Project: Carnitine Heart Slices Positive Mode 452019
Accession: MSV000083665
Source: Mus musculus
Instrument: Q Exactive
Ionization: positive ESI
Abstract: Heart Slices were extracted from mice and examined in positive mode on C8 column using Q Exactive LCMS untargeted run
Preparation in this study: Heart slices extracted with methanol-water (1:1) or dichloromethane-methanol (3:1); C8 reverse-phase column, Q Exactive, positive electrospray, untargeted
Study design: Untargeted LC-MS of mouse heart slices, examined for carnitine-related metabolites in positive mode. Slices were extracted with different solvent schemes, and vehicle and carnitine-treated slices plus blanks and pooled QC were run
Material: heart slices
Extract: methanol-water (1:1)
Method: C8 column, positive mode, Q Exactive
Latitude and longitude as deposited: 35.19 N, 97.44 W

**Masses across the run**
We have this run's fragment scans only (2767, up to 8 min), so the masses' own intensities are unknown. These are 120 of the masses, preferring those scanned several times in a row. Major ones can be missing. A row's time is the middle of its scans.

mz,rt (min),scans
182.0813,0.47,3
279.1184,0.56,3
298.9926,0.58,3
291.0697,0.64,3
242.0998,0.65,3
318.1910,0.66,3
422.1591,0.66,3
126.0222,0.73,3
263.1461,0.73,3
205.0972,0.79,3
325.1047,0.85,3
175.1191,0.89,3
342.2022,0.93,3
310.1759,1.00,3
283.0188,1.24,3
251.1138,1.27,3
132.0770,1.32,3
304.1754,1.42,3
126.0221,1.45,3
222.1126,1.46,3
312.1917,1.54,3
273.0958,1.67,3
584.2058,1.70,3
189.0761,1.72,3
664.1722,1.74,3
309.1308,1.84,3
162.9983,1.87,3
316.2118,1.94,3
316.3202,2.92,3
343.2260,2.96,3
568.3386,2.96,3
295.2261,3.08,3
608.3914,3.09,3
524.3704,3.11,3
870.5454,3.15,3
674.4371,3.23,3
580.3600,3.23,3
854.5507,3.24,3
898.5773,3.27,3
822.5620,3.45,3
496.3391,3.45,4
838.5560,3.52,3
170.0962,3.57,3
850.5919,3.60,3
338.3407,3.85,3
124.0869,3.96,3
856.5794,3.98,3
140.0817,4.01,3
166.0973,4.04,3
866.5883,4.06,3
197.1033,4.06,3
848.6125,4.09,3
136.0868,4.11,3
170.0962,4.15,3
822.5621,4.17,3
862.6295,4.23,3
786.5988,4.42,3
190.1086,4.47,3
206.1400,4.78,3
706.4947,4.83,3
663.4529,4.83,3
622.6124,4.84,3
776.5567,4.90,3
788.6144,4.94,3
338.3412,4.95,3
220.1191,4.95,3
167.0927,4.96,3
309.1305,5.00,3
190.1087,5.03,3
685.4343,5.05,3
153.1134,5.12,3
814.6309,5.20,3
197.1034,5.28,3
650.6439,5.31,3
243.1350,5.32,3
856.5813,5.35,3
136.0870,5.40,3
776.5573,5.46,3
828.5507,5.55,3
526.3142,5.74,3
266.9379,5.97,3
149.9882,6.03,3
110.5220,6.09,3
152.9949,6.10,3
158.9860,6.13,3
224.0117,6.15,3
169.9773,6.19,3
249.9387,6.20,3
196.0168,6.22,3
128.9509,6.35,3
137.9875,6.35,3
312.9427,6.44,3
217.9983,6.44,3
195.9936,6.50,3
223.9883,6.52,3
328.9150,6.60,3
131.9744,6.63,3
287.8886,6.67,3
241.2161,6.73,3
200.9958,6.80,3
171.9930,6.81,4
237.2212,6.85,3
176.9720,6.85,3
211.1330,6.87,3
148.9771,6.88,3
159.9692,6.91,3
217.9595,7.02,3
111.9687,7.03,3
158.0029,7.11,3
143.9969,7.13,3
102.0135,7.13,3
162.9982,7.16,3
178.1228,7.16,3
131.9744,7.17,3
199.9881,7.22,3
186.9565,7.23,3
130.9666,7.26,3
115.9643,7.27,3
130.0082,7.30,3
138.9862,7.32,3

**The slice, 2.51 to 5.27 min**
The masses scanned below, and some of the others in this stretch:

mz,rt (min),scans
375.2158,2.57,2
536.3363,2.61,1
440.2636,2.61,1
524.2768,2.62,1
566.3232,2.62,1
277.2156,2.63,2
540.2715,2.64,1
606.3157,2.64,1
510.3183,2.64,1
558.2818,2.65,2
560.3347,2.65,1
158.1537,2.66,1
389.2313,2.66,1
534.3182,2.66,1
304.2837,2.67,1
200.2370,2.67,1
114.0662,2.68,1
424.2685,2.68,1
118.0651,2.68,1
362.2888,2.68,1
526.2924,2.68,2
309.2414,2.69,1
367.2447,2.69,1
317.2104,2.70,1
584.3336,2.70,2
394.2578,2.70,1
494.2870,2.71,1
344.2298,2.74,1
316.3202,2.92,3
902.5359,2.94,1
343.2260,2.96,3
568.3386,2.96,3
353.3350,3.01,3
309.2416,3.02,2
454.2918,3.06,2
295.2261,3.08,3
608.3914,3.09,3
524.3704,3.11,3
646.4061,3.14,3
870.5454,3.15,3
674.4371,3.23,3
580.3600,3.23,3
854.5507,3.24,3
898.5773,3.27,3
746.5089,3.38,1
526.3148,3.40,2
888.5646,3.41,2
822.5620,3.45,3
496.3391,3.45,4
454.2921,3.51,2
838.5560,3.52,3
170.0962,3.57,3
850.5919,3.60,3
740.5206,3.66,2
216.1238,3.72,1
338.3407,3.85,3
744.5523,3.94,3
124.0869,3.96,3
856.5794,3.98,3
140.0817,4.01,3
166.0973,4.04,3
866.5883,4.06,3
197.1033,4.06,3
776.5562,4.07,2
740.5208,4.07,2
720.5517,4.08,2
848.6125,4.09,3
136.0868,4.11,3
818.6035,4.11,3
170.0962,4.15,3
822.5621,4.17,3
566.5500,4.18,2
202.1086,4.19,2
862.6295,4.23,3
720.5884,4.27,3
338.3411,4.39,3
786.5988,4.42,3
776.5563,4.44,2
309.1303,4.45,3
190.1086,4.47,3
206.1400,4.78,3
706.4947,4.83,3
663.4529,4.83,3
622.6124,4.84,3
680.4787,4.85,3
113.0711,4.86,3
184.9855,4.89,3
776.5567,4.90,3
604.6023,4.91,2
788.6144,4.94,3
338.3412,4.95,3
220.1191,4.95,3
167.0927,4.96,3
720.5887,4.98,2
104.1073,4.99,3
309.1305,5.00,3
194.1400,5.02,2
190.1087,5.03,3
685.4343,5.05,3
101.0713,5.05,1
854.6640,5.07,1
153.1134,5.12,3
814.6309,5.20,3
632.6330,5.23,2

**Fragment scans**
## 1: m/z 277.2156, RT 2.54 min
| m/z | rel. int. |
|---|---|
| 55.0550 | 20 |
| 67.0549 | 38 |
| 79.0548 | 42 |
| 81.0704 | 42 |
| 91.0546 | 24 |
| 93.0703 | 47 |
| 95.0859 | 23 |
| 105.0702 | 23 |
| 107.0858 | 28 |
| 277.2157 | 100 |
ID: Fragments: 93.0703 C7H9+, 81.0704 C6H9+. Ion formula C18H29O2+; adduct and structure open.

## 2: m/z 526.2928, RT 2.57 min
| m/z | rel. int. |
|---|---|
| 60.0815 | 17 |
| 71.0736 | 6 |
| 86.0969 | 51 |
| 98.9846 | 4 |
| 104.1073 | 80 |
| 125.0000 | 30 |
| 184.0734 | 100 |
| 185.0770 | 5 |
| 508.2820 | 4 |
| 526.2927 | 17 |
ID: Assigned ions: 508.2820 C27H43NO6P+, 184.0734 C5H15NO4P+, 125.0000 C2H6O4P+, 104.1073 C5H14NO+, 98.9846 H4O4P+, 86.0969 C5H12N+. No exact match. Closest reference: LPC 22:6 ([M+H]+ 568.3398), shifted by -42.0470 (-C3H6). So [M+H]+ of C27H44NO7P. Likely change: C3H6 fewer (shorter chain). Treat the relationship as a lead only.

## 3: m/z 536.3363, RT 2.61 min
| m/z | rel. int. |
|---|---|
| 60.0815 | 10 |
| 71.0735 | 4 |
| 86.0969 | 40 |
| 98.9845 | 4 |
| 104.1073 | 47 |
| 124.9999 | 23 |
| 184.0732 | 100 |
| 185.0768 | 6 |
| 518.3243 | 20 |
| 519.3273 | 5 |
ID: Fragments: 184.0732 C5H15NO4P+, 124.9999 C2H6O4P+, 104.1073 C5H14NO+, 86.0969 C5H12N+. A weak lead: LPC 18:2;O, C26H50NO8P, [M+H]+.

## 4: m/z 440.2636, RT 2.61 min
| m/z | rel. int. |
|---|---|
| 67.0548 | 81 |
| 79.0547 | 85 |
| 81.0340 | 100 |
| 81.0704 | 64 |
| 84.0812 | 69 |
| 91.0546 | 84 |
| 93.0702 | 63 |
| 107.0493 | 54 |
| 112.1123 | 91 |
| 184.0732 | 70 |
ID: Ranked ion formulas (unconfirmed): C23H38NO7+, score 0.55. If C23H38NO7+: fragments: 91.0546 C7H7+, 81.0340 C5H5O+, 79.0547 C6H7+. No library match.

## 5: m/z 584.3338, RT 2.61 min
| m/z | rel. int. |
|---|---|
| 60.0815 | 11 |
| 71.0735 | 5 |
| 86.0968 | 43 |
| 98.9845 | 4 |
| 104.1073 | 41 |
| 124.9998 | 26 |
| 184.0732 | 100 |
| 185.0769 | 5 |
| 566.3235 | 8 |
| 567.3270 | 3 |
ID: Assigned product ions: 184.0732 C5H15NO4P+, 86.0968 C5H12N+. A weak lead: LPC 22:6;O, C30H50NO8P, [M+H]+.

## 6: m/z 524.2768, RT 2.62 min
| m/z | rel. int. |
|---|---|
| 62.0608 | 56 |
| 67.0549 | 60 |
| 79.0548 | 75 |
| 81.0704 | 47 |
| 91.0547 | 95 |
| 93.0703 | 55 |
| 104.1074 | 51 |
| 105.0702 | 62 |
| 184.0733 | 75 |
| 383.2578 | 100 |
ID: Mass differences fit C2H8NO4P to 383.2578. Ranked ion formulas (unconfirmed): C27H43NO7P+, score 0.69. If right, neutral C27H42NO7P, [M+H]+. If C27H43NO7P+: assigned ions: 184.0733 C5H15NO4P+, 91.0547 C7H7+, 79.0548 C6H7+. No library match.

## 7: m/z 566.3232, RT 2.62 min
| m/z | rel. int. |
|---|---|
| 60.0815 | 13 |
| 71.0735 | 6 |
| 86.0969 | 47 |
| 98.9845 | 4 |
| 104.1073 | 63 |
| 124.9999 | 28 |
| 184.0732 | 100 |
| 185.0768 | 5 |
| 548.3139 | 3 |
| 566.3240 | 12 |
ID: Comes out with scan 5, and together they fit one molecule, C30H50NO8P, as [M+H]+ there and [M+H-H2O]+ here. Fragments: 184.0732 C5H15NO4P+, 124.9999 C2H6O4P+, 104.1073 C5H14NO+, 86.0969 C5H12N+, 60.0815 C3H10N+. A weak lead: PC 22:5, C30H50NO8P, [M+H-H2O]+.

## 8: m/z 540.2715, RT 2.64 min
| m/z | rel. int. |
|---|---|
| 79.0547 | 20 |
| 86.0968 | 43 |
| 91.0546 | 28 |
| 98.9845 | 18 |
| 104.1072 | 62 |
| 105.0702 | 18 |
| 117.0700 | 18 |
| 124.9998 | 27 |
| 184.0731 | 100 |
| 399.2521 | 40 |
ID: Ranked ion formulas (unconfirmed): C27H43NO8P+, score 0.72. If right, neutral C27H42NO8P, [M+H]+. If C27H43NO8P+: assigned ions: 184.0731 C5H15NO4P+, 104.1072 C5H14NO+, 91.0546 C7H7+, 86.0968 C5H12N+. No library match.

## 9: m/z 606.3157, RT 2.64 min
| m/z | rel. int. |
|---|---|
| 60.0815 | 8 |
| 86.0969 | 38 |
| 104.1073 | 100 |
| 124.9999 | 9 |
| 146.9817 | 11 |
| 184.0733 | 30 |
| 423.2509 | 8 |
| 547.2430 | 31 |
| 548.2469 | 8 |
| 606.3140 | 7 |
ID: Elutes with scan 5, and the two masses fit one molecule, C30H50NO8P, as [M+H]+ there and [M+Na]+ here. Mass differences fit C3H9N to 547.2430. Assigned ions: 104.1073 C5H14NO+, 86.0969 C5H12N+. A weak lead: PC 22:5, C30H50NO8P, [M+Na]+.

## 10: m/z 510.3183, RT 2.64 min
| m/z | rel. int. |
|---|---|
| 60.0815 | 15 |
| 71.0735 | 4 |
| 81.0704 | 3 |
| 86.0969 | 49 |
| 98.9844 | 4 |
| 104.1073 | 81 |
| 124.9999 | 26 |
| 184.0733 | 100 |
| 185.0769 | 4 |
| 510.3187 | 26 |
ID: Fragments: 184.0733 C5H15NO4P+, 104.1073 C5H14NO+. A weak lead: LPC 16:1;O, C24H48NO8P, [M+H]+.

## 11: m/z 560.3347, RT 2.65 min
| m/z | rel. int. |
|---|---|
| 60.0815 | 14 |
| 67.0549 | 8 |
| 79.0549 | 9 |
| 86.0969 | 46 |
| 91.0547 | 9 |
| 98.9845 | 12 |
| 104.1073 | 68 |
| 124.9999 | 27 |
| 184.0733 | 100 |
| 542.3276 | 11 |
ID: Mass differences fit H2O to 542.3276. Likely formula C28H50NO8P ([M+H]+, ion C28H51NO8P+). Likely class: Glycerophospholipids.

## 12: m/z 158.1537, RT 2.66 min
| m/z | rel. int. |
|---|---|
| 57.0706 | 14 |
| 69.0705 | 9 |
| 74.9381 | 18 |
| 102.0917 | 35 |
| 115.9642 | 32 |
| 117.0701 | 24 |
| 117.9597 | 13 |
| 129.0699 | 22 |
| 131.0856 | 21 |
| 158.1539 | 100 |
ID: Mass differences fit C4H8 to 102.0917. Fragments: 102.0917 C5H12NO+, 69.0705 C5H9+, 57.0706 C4H9+. Likely formula C9H19NO ([M+H]+, ion C9H20NO+).

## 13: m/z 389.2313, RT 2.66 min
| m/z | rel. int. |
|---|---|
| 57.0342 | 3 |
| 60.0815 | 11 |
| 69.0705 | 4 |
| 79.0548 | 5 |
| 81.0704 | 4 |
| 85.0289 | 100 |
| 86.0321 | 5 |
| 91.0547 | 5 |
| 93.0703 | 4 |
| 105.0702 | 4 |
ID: Assigned product ions: 91.0547 C7H7+, 85.0289 C4H5O2+, 79.0548 C6H7+. Ion formula probably C23H33O5+.

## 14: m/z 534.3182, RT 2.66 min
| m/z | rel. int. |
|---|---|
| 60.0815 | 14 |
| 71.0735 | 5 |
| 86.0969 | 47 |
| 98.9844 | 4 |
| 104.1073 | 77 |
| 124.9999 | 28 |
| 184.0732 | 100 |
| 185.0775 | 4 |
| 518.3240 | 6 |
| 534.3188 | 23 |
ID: Assigned product ions: 184.0732 C5H15NO4P+, 104.1073 C5H14NO+. Likely the lipid PC 18:2 (C26H48NO8P, [M+H]+).

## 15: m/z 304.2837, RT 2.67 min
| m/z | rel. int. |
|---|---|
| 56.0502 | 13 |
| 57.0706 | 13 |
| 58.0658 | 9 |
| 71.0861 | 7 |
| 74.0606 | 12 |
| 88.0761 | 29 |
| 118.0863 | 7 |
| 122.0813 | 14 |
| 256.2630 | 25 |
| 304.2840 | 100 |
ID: Peaks explained: 256.2630 C16H34NO+, 122.0813 C4H12NO3+, 88.0761 C4H10NO+, 74.0606 C3H8NO+, 57.0706 C4H9+, 56.0502 C3H6N+. Likely formula C17H37NO3 ([M+H]+, ion C17H38NO3+).
Possible structures for C17H37NO3 [M+H]+ (probability):
- N,N-bis(2-hydroxyethyl)tridecan-1-amine oxide, CCCCCCCCCCCCC[N+]([O-])(CCO)CCO 0.53
- none of these 0.47

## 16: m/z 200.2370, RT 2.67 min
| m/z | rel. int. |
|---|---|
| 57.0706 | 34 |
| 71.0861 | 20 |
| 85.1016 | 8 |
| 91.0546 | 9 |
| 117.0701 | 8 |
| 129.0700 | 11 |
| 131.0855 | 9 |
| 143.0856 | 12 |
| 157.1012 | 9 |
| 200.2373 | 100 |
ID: Fragments: 85.1016 C6H13+, 71.0861 C5H11+, 57.0706 C4H9+. Ion formula C13H30N+; adduct and structure open.

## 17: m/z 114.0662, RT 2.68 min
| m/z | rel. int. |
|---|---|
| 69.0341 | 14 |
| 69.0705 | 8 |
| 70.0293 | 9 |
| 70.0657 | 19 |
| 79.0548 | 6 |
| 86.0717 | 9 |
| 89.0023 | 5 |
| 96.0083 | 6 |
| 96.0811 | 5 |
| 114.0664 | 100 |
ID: Mass differences fit CO to 86.0717. Assigned ions: 86.0717 C3H8N3+, 70.0293 C3H4NO+. Likely formula C4H7N3O ([M+H]+, ion C4H8N3O+).

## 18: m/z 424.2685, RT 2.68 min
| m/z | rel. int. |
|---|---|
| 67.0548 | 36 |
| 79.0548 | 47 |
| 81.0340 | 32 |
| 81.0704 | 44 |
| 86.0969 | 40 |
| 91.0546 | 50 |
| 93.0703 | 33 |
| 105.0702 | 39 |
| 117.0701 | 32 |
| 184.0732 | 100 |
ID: Ranked ion formulas (unconfirmed): C23H38NO6+, score 0.85. If C23H38NO6+: assigned ions: 91.0546 C7H7+, 79.0548 C6H7+. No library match.

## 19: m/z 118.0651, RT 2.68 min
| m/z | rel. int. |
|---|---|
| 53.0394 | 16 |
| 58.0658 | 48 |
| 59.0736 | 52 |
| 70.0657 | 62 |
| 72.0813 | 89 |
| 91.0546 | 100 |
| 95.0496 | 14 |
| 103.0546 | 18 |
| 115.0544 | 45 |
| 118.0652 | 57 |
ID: Mass differences fit HCN to 91.0546. Assigned product ions: 91.0546 C7H7+, 53.0394 C4H5+. Ion formula C8H8N+; adduct and structure open.

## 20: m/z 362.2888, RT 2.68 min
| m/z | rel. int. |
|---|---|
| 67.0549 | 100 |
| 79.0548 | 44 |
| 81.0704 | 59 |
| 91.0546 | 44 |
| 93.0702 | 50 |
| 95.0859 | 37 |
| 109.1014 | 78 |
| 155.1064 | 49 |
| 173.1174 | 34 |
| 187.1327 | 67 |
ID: Fragments: 187.1327 C10H19O3+, 109.1014 C8H13+, 81.0704 C6H9+, 67.0549 C5H7+. Likely formula C19H36O5 ([M+NH4]+, ion C19H40NO5+). Likely class: Fatty Acyls.

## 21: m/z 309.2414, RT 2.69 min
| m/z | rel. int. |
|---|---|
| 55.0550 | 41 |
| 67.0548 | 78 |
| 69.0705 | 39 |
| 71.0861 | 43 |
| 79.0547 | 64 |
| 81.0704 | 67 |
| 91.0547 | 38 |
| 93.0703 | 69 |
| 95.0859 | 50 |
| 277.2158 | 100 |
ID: Appears at about the same time as scan 20, and the two masses fit one molecule, C19H36O5, as [M+NH4]+ there and [M+H-2H2O]+ here. Going by this scan only: Mass differences fit CH4O to 277.2158. By mass alone: 95.0859 C7H11+, 93.0703 C7H9+, 81.0704 C6H9+, 79.0547 C6H7+, 67.0548 C5H7+. No confident formula. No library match.

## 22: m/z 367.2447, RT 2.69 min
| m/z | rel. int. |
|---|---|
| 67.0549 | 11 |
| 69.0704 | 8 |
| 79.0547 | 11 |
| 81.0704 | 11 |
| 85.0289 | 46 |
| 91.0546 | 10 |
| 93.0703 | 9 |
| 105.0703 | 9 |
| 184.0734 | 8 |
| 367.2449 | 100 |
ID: Elutes with scan 20, and together they fit one molecule, C19H36O5, as [M+NH4]+ there and [M+Na]+ here. So this ion is probably C19H36NaO5+.

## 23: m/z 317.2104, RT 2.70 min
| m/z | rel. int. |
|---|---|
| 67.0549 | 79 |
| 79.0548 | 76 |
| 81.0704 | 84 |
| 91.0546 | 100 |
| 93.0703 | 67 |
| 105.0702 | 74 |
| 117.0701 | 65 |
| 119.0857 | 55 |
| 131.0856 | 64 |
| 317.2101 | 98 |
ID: By mass alone: 105.0702 C8H9+, 91.0546 C7H7+, 81.0704 C6H9+, 79.0548 C6H7+, 67.0549 C5H7+. Often a marker: 91.0546 (benzyl or tropylium); isomers are possible. No confident formula. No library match.

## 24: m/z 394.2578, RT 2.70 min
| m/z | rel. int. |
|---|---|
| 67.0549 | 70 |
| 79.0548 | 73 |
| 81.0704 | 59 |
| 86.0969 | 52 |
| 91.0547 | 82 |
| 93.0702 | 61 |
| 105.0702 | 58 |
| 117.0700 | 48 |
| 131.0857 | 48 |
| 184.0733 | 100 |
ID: By mass alone: 93.0702 C7H9+, 91.0547 C7H7+, 81.0704 C6H9+, 79.0548 C6H7+, 67.0549 C5H7+. Often a marker: 91.0547 (benzyl or tropylium); isomers are possible. Ranked ion formulas (unconfirmed): C22H36NO5+, score 0.88. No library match.

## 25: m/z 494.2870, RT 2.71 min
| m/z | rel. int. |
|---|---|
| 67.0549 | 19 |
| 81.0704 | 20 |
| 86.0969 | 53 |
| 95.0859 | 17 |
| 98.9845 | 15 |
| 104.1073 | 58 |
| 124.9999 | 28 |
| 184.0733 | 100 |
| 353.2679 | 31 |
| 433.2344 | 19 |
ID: Mass differences fit C2H8NO4P to 353.2679. Assigned product ions: 184.0733 C5H15NO4P+, 104.1073 C5H14NO+, 86.0969 C5H12N+. Ion formula probably C23H45NO8P+. Likely class: Glycerophospholipids.

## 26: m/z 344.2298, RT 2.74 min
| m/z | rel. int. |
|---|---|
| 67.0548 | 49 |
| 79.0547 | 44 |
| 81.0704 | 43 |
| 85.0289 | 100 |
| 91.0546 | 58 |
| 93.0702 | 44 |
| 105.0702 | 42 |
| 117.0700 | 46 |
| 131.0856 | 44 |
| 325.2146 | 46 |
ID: By mass alone: 131.0856 C10H11+, 117.0700 C9H9+, 91.0546 C7H7+, 85.0289 C4H5O2+, 67.0548 C5H7+. Often a marker: 91.0546 (benzyl or tropylium); isomers are possible. No confident formula. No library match.

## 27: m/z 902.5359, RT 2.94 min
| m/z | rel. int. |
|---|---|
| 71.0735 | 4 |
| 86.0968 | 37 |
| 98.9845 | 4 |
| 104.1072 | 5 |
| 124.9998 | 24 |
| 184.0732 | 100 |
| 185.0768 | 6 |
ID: By mass alone: 104.1072 C5H14NO+, 86.0968 C5H12N+. No confident formula. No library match.

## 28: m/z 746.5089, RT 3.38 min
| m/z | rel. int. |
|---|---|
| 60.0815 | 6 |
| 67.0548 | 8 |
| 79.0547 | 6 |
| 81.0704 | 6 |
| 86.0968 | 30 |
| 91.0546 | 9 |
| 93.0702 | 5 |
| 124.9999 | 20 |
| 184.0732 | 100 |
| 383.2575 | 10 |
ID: Ion formula probably C41H74NNaO7P+. Likely class: Glycerophospholipids. This ion alone may not settle the call.

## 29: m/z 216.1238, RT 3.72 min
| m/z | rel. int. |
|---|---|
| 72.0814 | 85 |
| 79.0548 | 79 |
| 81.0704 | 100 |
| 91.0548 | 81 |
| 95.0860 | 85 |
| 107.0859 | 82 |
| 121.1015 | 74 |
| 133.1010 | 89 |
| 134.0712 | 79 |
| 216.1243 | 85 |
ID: Ion formula probably C11H14N5+. This ion alone may not settle the call.

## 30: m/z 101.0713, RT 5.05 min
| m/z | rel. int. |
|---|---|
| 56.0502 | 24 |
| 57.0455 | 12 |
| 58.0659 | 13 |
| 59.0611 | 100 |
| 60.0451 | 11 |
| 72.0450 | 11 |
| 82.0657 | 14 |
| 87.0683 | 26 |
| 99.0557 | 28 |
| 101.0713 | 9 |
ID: Mass differences fit C2H2O to 59.0611, HNCO to 58.0659, CH3NO to 56.0502. Fragments: 59.0611 C2H7N2+, 56.0502 C3H6N+. Likely formula C4H8N2O ([M+H]+, ion C4H9N2O+).

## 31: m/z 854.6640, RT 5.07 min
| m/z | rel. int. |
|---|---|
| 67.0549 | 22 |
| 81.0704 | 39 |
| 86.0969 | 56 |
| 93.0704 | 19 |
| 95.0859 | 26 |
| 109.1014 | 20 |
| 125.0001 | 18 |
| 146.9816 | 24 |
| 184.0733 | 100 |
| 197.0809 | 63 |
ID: By mass alone: 109.1014 C8H13+, 95.0859 C7H11+, 86.0969 C5H12N+, 81.0704 C6H9+, 67.0549 C5H7+. No confident formula. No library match.

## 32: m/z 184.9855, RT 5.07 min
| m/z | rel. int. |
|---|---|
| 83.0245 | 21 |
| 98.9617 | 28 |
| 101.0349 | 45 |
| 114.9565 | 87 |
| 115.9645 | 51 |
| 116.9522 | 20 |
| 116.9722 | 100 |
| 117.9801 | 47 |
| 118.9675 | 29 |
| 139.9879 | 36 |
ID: Likely inorganic or metal-containing ion.

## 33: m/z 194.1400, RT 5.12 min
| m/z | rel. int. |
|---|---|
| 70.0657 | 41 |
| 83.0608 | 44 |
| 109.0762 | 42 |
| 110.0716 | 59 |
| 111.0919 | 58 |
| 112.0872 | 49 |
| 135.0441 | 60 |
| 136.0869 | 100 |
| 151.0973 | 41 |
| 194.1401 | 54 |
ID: Assigned product ions: 136.0869 C7H10N3+, 112.0872 C5H10N3+, 111.0919 C6H11N2+, 110.0716 C5H8N3+. Ion formula probably C9H16N5+.

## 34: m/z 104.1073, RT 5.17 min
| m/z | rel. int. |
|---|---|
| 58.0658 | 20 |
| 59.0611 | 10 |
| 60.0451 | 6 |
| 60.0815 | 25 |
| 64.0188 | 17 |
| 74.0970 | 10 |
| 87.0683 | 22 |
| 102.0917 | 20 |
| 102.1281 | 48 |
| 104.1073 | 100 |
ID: Mass differences fit CH2O to 74.0970, C2H6O to 58.0658. Peaks explained: 74.0970 C4H12N+, 60.0815 C3H10N+, 58.0658 C3H8N+. Ion formula probably C5H14NO+. Possibly formed in the source.

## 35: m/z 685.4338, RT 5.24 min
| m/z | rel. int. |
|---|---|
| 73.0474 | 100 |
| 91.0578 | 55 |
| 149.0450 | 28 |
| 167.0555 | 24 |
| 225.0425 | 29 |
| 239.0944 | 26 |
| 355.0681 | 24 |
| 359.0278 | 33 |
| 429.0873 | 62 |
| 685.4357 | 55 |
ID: Ion formula C42H63NaO4P+; adduct and structure open. This ion alone may not settle the call. Much of the strong signal is not assigned to this ion.

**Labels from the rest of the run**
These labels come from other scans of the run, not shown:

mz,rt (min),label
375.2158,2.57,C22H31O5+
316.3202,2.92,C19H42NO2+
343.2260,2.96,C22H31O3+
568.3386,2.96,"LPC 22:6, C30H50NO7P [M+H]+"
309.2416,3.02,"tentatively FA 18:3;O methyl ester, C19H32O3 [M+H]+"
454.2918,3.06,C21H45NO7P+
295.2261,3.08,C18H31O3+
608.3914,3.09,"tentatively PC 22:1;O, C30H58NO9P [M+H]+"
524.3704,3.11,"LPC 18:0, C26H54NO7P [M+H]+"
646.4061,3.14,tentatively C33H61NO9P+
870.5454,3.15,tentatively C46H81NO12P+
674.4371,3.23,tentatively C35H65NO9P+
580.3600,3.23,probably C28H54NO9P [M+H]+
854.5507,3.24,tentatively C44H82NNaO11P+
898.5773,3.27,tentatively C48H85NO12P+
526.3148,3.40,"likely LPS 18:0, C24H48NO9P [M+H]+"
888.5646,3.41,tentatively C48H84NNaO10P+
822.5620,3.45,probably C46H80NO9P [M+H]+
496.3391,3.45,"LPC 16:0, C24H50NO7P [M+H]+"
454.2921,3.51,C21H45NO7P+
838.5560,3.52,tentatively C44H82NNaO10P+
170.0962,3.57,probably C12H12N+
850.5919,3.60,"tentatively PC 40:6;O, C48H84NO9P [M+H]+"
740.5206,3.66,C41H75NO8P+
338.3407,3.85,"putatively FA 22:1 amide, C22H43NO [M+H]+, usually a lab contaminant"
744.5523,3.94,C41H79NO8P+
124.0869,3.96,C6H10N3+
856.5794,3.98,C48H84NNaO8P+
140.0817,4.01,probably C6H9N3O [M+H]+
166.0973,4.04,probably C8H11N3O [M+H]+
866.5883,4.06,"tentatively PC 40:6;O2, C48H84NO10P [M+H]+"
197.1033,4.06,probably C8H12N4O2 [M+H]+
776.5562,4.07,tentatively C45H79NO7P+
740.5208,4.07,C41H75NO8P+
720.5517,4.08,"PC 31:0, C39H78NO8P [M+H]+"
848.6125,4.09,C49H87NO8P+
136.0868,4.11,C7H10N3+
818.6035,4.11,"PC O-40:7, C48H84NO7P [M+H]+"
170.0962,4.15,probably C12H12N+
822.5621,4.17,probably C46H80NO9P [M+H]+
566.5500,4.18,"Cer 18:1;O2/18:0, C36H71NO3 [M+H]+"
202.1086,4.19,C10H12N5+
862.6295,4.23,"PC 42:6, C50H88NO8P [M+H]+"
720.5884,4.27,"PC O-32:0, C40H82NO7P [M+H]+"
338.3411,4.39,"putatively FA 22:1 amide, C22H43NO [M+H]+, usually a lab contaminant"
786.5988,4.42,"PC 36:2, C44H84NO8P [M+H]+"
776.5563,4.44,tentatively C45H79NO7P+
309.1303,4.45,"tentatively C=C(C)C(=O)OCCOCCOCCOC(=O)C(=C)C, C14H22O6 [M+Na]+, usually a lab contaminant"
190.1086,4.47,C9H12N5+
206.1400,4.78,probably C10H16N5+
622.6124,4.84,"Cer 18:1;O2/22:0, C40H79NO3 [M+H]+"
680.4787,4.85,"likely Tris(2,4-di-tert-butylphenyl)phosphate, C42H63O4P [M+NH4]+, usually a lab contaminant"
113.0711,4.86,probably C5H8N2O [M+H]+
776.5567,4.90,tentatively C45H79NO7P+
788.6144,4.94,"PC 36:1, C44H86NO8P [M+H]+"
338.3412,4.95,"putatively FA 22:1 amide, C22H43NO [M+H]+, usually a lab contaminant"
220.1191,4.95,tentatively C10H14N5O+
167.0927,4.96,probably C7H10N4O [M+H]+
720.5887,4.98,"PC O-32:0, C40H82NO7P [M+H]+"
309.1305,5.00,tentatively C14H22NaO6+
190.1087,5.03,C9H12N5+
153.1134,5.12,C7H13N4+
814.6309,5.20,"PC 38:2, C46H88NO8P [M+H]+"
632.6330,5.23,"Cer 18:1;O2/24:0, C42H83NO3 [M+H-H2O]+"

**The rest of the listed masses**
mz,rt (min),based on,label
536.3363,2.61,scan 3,"tentatively LPC 18:2;O, C26H50NO8P [M+H]+"
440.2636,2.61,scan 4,not assigned
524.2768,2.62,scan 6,not assigned
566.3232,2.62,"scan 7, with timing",probably [M+H-H2O]+ of the molecule that gives 584.3336 (tentatively LPC 22:6;O)
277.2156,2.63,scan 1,C18H29O2+
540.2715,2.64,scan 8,not assigned
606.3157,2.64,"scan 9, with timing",probably [M+Na]+ of the molecule that gives 584.3336 (tentatively LPC 22:6;O)
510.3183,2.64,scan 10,"tentatively LPC 16:1;O, C24H48NO8P [M+H]+"
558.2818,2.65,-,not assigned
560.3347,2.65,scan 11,probably C28H50NO8P [M+H]+
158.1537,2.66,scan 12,probably C9H19NO [M+H]+
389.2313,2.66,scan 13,tentatively C23H33O5+
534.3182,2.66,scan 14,"likely PC 18:2, C26H48NO8P [M+H]+"
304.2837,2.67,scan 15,probably C17H37NO3 [M+H]+
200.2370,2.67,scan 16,probably C13H30N+
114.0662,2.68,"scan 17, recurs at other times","probably C4H7N3O [M+H]+ (perhaps background, or a peak's tail)"
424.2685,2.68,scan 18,not assigned
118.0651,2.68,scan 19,probably C8H8N+
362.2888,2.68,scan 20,probably C19H36O5 [M+NH4]+
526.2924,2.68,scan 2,probably C27H44NO7P [M+H]+
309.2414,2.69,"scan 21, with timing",probably [M+H-2H2O]+ of the molecule that gives 362.2888 (C19H36O5)
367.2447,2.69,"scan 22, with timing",probably [M+Na]+ of the molecule that gives 362.2888 (C19H36O5)
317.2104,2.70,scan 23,not assigned
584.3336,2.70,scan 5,"tentatively LPC 22:6;O, C30H50NO8P [M+H]+"
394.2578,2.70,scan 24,not assigned
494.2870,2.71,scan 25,tentatively C23H45NO8P+
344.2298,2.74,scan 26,not assigned
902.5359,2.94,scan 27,not assigned
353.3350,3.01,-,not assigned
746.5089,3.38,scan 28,tentatively C41H74NNaO7P+
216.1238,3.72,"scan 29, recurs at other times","tentatively C11H14N5+ (perhaps background, or a peak's tail)"
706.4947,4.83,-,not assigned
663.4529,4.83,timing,"probably [M+H]+ of the molecule that gives 680.4787 (likely Tris(2,4-di-tert-butylphenyl)phosphate), usually a lab contaminant"
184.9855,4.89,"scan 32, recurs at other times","probably an inorganic or metal-containing ion (perhaps background, or a peak's tail)"
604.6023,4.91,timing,probably [M+H-H2O]+ of the molecule that gives 622.6124 (Cer 18:1;O2/22:0)
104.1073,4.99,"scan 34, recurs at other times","tentatively C5H14NO+ (perhaps background, or a peak's tail)"
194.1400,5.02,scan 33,tentatively C9H16N5+
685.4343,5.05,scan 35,probably C42H63NaO4P+ (the spectrum may be mixed)
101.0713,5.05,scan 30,probably C4H8N2O [M+H]+
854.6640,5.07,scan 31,not assigned

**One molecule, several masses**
- At 2.68 min, 3 masses probably come from one molecule, C19H36O5: 362.2888 [M+NH4]+, 367.2447 [M+Na]+ and 309.2414 [M+H-2H2O]+.
- At 2.70 min, 3 masses probably come from one molecule, tentatively LPC 22:6;O (C30H50NO8P): 584.3336 [M+H]+, 606.3157 [M+Na]+ and 566.3232 [M+H-H2O]+.
- At 4.84 min, 2 masses probably come from one molecule, Cer 18:1;O2/22:0 (C40H79NO3): 622.6124 [M+H]+ and 604.6023 [M+H-H2O]+.
- At 4.85 min, 2 masses probably come from one molecule, likely Tris(2,4-di-tert-butylphenyl)phosphate (C42H63O4P), usually a lab contaminant: 680.4787 [M+NH4]+ and 663.4529 [M+H]+.